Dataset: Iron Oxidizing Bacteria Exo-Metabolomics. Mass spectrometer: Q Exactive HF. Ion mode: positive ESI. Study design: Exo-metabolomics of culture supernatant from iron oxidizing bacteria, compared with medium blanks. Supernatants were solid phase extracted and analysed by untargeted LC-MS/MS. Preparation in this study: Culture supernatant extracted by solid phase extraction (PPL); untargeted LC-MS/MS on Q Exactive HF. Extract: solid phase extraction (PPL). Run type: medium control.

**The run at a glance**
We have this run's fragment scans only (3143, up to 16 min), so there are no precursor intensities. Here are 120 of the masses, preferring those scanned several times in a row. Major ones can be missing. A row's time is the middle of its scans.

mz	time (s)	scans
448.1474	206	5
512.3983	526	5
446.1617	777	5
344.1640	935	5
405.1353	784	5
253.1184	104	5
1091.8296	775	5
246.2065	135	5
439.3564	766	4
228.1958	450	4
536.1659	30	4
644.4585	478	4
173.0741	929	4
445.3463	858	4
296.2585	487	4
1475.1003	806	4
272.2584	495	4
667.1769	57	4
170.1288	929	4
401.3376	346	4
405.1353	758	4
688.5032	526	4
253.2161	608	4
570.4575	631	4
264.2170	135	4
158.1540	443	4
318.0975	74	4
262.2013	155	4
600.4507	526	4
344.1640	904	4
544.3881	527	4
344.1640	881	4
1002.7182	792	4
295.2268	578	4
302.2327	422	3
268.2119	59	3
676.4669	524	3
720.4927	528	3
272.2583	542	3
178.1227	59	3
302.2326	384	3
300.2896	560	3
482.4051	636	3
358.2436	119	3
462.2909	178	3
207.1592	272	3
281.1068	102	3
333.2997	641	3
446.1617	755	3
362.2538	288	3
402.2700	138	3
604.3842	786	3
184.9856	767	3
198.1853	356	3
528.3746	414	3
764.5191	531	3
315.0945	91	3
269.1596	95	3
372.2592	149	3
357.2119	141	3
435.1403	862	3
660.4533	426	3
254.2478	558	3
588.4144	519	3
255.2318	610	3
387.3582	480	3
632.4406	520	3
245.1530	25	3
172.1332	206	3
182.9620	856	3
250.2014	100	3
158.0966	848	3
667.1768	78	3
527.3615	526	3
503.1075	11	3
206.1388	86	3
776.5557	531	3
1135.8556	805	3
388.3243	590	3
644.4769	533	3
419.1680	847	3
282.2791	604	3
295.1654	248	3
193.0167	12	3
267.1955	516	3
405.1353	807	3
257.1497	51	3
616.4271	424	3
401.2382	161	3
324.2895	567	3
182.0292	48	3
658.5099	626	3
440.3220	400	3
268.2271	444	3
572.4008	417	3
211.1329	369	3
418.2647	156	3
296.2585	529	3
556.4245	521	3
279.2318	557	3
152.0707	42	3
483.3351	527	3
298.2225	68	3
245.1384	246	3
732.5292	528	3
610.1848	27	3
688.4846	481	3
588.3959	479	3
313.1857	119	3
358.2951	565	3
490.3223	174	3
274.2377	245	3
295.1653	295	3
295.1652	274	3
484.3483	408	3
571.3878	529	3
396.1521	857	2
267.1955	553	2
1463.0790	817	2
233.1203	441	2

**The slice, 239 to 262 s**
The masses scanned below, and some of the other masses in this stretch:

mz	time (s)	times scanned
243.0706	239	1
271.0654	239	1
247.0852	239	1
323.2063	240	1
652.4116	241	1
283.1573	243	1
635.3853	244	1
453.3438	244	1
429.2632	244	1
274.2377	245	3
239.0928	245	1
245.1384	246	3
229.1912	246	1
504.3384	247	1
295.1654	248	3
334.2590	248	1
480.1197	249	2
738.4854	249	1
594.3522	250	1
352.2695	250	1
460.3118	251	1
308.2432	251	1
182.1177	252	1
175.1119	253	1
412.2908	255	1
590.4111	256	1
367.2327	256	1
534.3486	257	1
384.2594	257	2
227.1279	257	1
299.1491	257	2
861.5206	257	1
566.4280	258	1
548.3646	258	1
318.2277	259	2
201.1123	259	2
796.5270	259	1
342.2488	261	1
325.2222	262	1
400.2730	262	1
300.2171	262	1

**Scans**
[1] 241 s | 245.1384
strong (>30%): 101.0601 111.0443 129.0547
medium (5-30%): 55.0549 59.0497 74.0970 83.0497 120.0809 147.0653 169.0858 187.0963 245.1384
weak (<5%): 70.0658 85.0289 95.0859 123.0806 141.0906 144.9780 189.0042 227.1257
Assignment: Composition C12H21O5+; not identified further.
Peaks: 245.1384: C12H21O5+ (precursor); 187.0963: C9H15O4+ loss of C3H6O; 169.0858: C9H13O3+ loss of C3H8O2; 147.0653: C6H11O4+ loss of C6H10O; 129.0547: C6H9O3+; 111.0443: C6H7O2+; 101.0601: C5H9O2+; 95.0859: C7H11+; 83.0497: C5H7O+; 59.0497: C3H7O+; 55.0549: C4H7+

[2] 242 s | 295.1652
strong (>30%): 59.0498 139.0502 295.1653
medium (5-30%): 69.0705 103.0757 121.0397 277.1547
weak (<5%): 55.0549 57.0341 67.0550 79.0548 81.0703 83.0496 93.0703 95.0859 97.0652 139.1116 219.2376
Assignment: Likely formula C15H22N2O4 ([M+H]+, ion C15H23N2O4+).
Peaks: 295.1653: C15H23N2O4+ (precursor); 277.1547: C15H21N2O3+ loss of H2O; 139.0502: C6H7N2O2+; 121.0397: C6H5N2O+; 103.0757: C5H11O2+; 95.0859: C7H11+; 93.0703: C7H9+; 69.0705: C5H9+; 59.0498: C3H7O+

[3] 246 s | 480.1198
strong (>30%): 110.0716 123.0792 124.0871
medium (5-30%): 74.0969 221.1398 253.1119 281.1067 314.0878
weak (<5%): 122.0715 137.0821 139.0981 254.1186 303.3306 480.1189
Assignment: Ranked ion formulas (unconfirmed): C22H23N3NaO6S+, score 0.12. Fragments with one fitting formula: 124.0871 C6H10N3+, 110.0716 C5H8N3+, 74.0969 C4H12N+. Commonly read as 110.0716 (histidine immonium), though other structures fit.

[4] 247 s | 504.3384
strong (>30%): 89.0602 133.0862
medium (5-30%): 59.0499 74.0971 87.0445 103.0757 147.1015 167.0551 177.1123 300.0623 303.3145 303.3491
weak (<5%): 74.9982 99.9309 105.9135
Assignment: Composition C22H50NO11+; not identified further. Likely class: Organooxygen compounds.
Peaks: 177.1123: C8H17O4+; 167.0551: C5H11O6+; 147.1015: C7H15O3+; 133.0862: C6H13O3+; 103.0757: C5H11O2+; 89.0602: C4H9O2+; 87.0445: C4H7O2+; 59.0499: C3H7O+

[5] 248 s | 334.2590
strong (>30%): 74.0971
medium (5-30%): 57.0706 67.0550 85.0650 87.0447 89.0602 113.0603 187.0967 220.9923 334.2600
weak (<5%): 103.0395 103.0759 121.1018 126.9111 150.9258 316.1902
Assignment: Tentative composition C17H36NO5+.
Peaks: 334.2600: C17H36NO5+ (precursor); 113.0603: C6H9O2+; 103.0759: C5H11O2+; 103.0395: C4H7O3+; 87.0447: C4H7O2+; 85.0650: C5H9O+; 74.0971: C4H12N+; 67.0550: C5H7+; 57.0706: C4H9+

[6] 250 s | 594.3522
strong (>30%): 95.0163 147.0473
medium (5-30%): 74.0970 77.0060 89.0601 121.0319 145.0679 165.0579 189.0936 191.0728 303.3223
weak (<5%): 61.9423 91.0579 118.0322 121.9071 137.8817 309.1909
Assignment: Fragments with one fitting formula: 89.0601 C4H9O2+, 74.0970 C4H12N+.

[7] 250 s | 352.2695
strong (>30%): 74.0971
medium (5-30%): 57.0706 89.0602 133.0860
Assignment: Tentative composition C17H38NO6+.
Peaks: 133.0860: C6H13O3+; 89.0602: C4H9O2+; 74.0971: C4H12N+; 57.0706: C4H9+

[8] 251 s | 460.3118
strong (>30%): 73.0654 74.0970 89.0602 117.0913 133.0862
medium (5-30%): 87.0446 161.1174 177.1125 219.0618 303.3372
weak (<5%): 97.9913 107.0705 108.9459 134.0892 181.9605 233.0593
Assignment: Composition C20H46NO10+; not identified further.
Peaks: 177.1125: C8H17O4+; 161.1174: C8H17O3+; 133.0862: C6H13O3+; 117.0913: C6H13O2+; 107.0705: C4H11O3+; 89.0602: C4H9O2+; 87.0446: C4H7O2+; 73.0654: C4H9O+

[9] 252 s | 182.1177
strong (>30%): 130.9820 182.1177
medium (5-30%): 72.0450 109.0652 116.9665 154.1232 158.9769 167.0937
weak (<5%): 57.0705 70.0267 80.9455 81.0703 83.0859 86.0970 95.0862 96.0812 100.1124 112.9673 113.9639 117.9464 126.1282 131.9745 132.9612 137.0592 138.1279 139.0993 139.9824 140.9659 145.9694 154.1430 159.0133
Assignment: Tentative composition C10H16NO2+. Another ion of the same compound would help confirm this.

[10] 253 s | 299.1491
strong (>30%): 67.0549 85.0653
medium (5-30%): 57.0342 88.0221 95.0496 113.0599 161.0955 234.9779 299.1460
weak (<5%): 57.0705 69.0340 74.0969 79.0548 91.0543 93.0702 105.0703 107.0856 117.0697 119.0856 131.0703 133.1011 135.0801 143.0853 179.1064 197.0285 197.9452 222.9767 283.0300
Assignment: Tentative composition C15H23O6+.
Peaks: 131.0703: C6H11O3+; 119.0856: C9H11+; 113.0599: C6H9O2+; 95.0496: C6H7O+; 85.0653: C5H9O+; 67.0549: C5H7+; 57.0705: C4H9+; 57.0342: C3H5O+

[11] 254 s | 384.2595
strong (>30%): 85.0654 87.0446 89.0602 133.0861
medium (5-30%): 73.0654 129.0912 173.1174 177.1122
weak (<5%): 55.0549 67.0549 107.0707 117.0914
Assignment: Tentatively C=CCOCCOCCOCCOCCOCCOCCOCCO (C17H34O8, [M+NH4]+).
Ranked candidates for C17H34O8 [M+NH4]+: 0.63 C=CCOCCOCCOCCOCCOCCOCCOCCO; 0.07 C=C(C)OCCOCCOCCOCCOCCOCCOCCO; 0.30 other
Peaks: 177.1122: C8H17O4+; 173.1174: C9H17O3+; 133.0861: C6H13O3+; 129.0912: C7H13O2+; 89.0602: C4H9O2+; 87.0446: C4H7O2+; 85.0654: C5H9O+; 73.0654: C4H9O+

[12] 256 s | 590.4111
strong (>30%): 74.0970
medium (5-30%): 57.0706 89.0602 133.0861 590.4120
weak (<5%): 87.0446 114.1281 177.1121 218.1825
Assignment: Fragments with one fitting formula: 133.0861 C6H13O3+, 89.0602 C4H9O2+, 74.0970 C4H12N+. Commonly read as 89.0602 (polyethylene glycol unit), though other structures fit.

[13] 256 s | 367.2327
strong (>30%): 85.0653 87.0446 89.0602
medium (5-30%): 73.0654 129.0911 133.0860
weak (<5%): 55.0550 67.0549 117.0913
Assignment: Comes out with scan 11, and together they fit one molecule, C17H34O8, as [M+NH4]+ there and [M+H]+ here. That would make the ion C17H35O8+.
Ranked candidates for C17H34O8 [M+H]+: 0.20 C=CCOCCOCCOCCOCCOCCOCCOCCO; 0.10 C=C(C)OCCOCCOCCOCCOCCOCCOCCO; 0.70 other
Peaks: 133.0860: C6H13O3+; 129.0911: C7H13O2+; 89.0602: C4H9O2+; 87.0446: C4H7O2+; 85.0653: C5H9O+; 73.0654: C4H9O+

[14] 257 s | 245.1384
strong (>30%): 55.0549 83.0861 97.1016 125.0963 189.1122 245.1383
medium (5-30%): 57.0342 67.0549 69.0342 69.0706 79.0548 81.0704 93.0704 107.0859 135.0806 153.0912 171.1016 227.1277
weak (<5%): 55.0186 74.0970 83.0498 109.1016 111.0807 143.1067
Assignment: Composition C12H21O5+; not identified further.
Peaks: 245.1383: C12H21O5+ (precursor); 227.1277: C12H19O4+ loss of H2O; 189.1122: C9H17O4+ loss of C3H4O; 171.1016: C9H15O3+ loss of C3H6O2; 153.0912: C9H13O2+ loss of C3H8O3; 143.1067: C8H15O2+; 135.0806: C9H11O+; 125.0963: C8H13O+; 107.0859: C8H11+; 97.1016: C7H13+; 93.0704: C7H9+; 83.0861: C6H11+; 81.0704: C6H9+; 79.0548: C6H7+; 69.0706: C5H9+; 69.0342: C4H5O+; 67.0549: C5H7+; 57.0342: C3H5O+; 55.0549: C4H7+

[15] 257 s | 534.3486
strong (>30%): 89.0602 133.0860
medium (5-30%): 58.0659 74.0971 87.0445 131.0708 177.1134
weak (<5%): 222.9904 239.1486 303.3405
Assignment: Likely formula C23H48O12 ([M+NH4]+, ion C23H52NO12+). Likely class: Organooxygen compounds.
Peaks: 177.1134: C8H17O4+; 133.0860: C6H13O3+; 131.0708: C6H11O3+; 89.0602: C4H9O2+; 87.0445: C4H7O2+

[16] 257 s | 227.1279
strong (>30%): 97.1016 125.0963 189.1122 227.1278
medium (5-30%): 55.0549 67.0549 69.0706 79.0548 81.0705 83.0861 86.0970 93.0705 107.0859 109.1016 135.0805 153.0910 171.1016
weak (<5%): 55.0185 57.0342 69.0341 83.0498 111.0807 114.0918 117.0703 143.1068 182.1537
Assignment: Mass differences fit C6H10O4 to 81.0705. Fragments with one fitting formula: 135.0805 C9H11O+, 125.0963 C8H13O+, 109.1016 C8H13+, 107.0859 C8H11+, 97.1016 C7H13+, 93.0705 C7H9+, 86.0970 C5H12N+, 83.0861 C6H11+, 81.0705 C6H9+, 79.0548 C6H7+, 69.0706 C5H9+, 69.0341 C4H5O+, 67.0549 C5H7+. Commonly read as 86.0970 (leucine or isoleucine immonium), though other structures fit.

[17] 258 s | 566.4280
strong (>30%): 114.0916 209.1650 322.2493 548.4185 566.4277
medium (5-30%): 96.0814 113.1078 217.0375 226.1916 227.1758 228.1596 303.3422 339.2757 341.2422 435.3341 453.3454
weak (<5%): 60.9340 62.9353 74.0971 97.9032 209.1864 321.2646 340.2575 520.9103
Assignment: Tentatively O=C1CCCCCNC(=O)CCCCCNC(=O)CCCCCNC(=O)CCCCCNC(=O)CCCCCN1 (C30H55N5O5, [M+H]+).
Ranked candidates for C30H55N5O5 [M+H]+: 0.58 O=C1CCCCCNC(=O)CCCCCNC(=O)CCCCCNC(=O)CCCCCNC(=O)CCCCCN1; 0.42 other
Peaks: 566.4277: C30H56N5O5+ (precursor); 548.4185: C30H54N5O4+ loss of H2O; 453.3454: C24H45N4O4+; 435.3341: C24H43N4O3+; 340.2575: C13H34N5O5+; 339.2757: C18H35N4O2+; 322.2493: C18H32N3O2+; 228.1596: C12H22NO3+; 227.1758: C12H23N2O2+; 226.1916: C12H24N3O+; 217.0375: C11H7NO4+•; 209.1650: C12H21N2O+; 114.0916: C6H12NO+; 113.1078: C6H13N2+; 96.0814: C6H10N+; 74.0971: C4H12N+

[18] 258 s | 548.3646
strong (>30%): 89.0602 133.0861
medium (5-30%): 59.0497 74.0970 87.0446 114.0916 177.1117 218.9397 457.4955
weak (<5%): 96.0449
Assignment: Likely formula C24H50O12 ([M+NH4]+, ion C24H54NO12+).
Ranked candidates for C24H50O12 [M+NH4]+: 0.13 CCOCCOCCOCCOCCOCCOCCOCCOCCOCCOCCOCCO (in silico); 0.87 other
Peaks: 133.0861: C6H13O3+; 89.0602: C4H9O2+; 87.0446: C4H7O2+; 59.0497: C3H7O+

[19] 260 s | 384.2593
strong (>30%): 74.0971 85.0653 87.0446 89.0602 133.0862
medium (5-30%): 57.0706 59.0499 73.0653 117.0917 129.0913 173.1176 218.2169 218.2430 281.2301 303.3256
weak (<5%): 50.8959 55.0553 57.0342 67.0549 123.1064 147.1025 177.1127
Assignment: Composition C17H38NO8+; not identified further.
Peaks: 177.1127: C8H17O4+; 173.1176: C9H17O3+; 133.0862: C6H13O3+; 129.0913: C7H13O2+; 117.0917: C6H13O2+; 89.0602: C4H9O2+; 87.0446: C4H7O2+; 85.0653: C5H9O+; 73.0653: C4H9O+; 59.0499: C3H7O+; 57.0706: C4H9+

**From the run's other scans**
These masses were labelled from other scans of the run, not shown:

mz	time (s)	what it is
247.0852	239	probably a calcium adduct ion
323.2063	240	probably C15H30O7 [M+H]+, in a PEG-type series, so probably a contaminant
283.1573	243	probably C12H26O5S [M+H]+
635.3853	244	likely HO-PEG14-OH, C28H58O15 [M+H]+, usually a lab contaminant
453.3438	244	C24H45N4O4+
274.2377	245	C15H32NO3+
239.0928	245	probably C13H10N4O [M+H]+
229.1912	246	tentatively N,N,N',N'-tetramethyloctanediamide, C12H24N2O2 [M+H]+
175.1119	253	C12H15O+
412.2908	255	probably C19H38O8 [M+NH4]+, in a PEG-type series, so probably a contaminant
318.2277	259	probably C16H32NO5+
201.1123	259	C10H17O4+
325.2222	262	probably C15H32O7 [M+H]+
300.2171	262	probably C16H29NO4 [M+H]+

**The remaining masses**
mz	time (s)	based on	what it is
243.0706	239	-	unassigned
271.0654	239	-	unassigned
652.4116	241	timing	probably [M+NH4]+ of the molecule that gives 635.3853 (likely HO-PEG14-OH), usually a lab contaminant
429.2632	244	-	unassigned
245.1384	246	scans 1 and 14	C12H21O5+
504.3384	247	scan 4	C22H50NO11+
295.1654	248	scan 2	probably C15H22N2O4 [M+H]+
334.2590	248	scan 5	tentatively C17H36NO5+
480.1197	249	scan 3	unassigned
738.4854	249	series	probably a PEG-type polymer or detergent, in a series 44.026 Da apart in neutral mass
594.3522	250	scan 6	unassigned
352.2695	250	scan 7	tentatively C17H38NO6+
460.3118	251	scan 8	C20H46NO10+
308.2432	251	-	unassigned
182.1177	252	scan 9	tentatively C10H16NO2+
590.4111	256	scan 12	unassigned
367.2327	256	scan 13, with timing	probably [M+H]+ of the molecule that gives 384.2594 (tentatively C=CCOCCOCCOCCOCCOCCOCCOCCO), usually a lab contaminant
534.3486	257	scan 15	probably C23H48O12 [M+NH4]+
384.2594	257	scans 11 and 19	tentatively C=CCOCCOCCOCCOCCOCCOCCOCCO, C17H34O8 [M+NH4]+, usually a lab contaminant
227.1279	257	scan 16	unassigned
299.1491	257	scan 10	tentatively C15H23O6+
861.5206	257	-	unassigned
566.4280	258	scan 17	tentatively O=C1CCCCCNC(=O)CCCCCNC(=O)CCCCCNC(=O)CCCCCNC(=O)CCCCCN1, C30H55N5O5 [M+H]+, usually a lab contaminant
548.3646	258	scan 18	probably C24H50O12 [M+NH4]+
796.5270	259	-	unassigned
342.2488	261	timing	probably [M+NH4]+ of the molecule that gives 325.2222 (C15H32O7)
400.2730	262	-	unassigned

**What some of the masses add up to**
- At 244 s, 2 masses probably come from one molecule, likely HO-PEG14-OH (C28H58O15), usually a lab contaminant: 635.3853 [M+H]+ and 652.4116 [M+NH4]+.
- At 257 s, 2 masses probably come from one molecule, tentatively C=CCOCCOCCOCCOCCOCCOCCOCCO (C17H34O8), usually a lab contaminant: 384.2594 [M+NH4]+ and 367.2327 [M+H]+.
- At 262 s, 2 masses probably come from one molecule, C15H32O7: 325.2222 [M+H]+ and 342.2488 [M+NH4]+.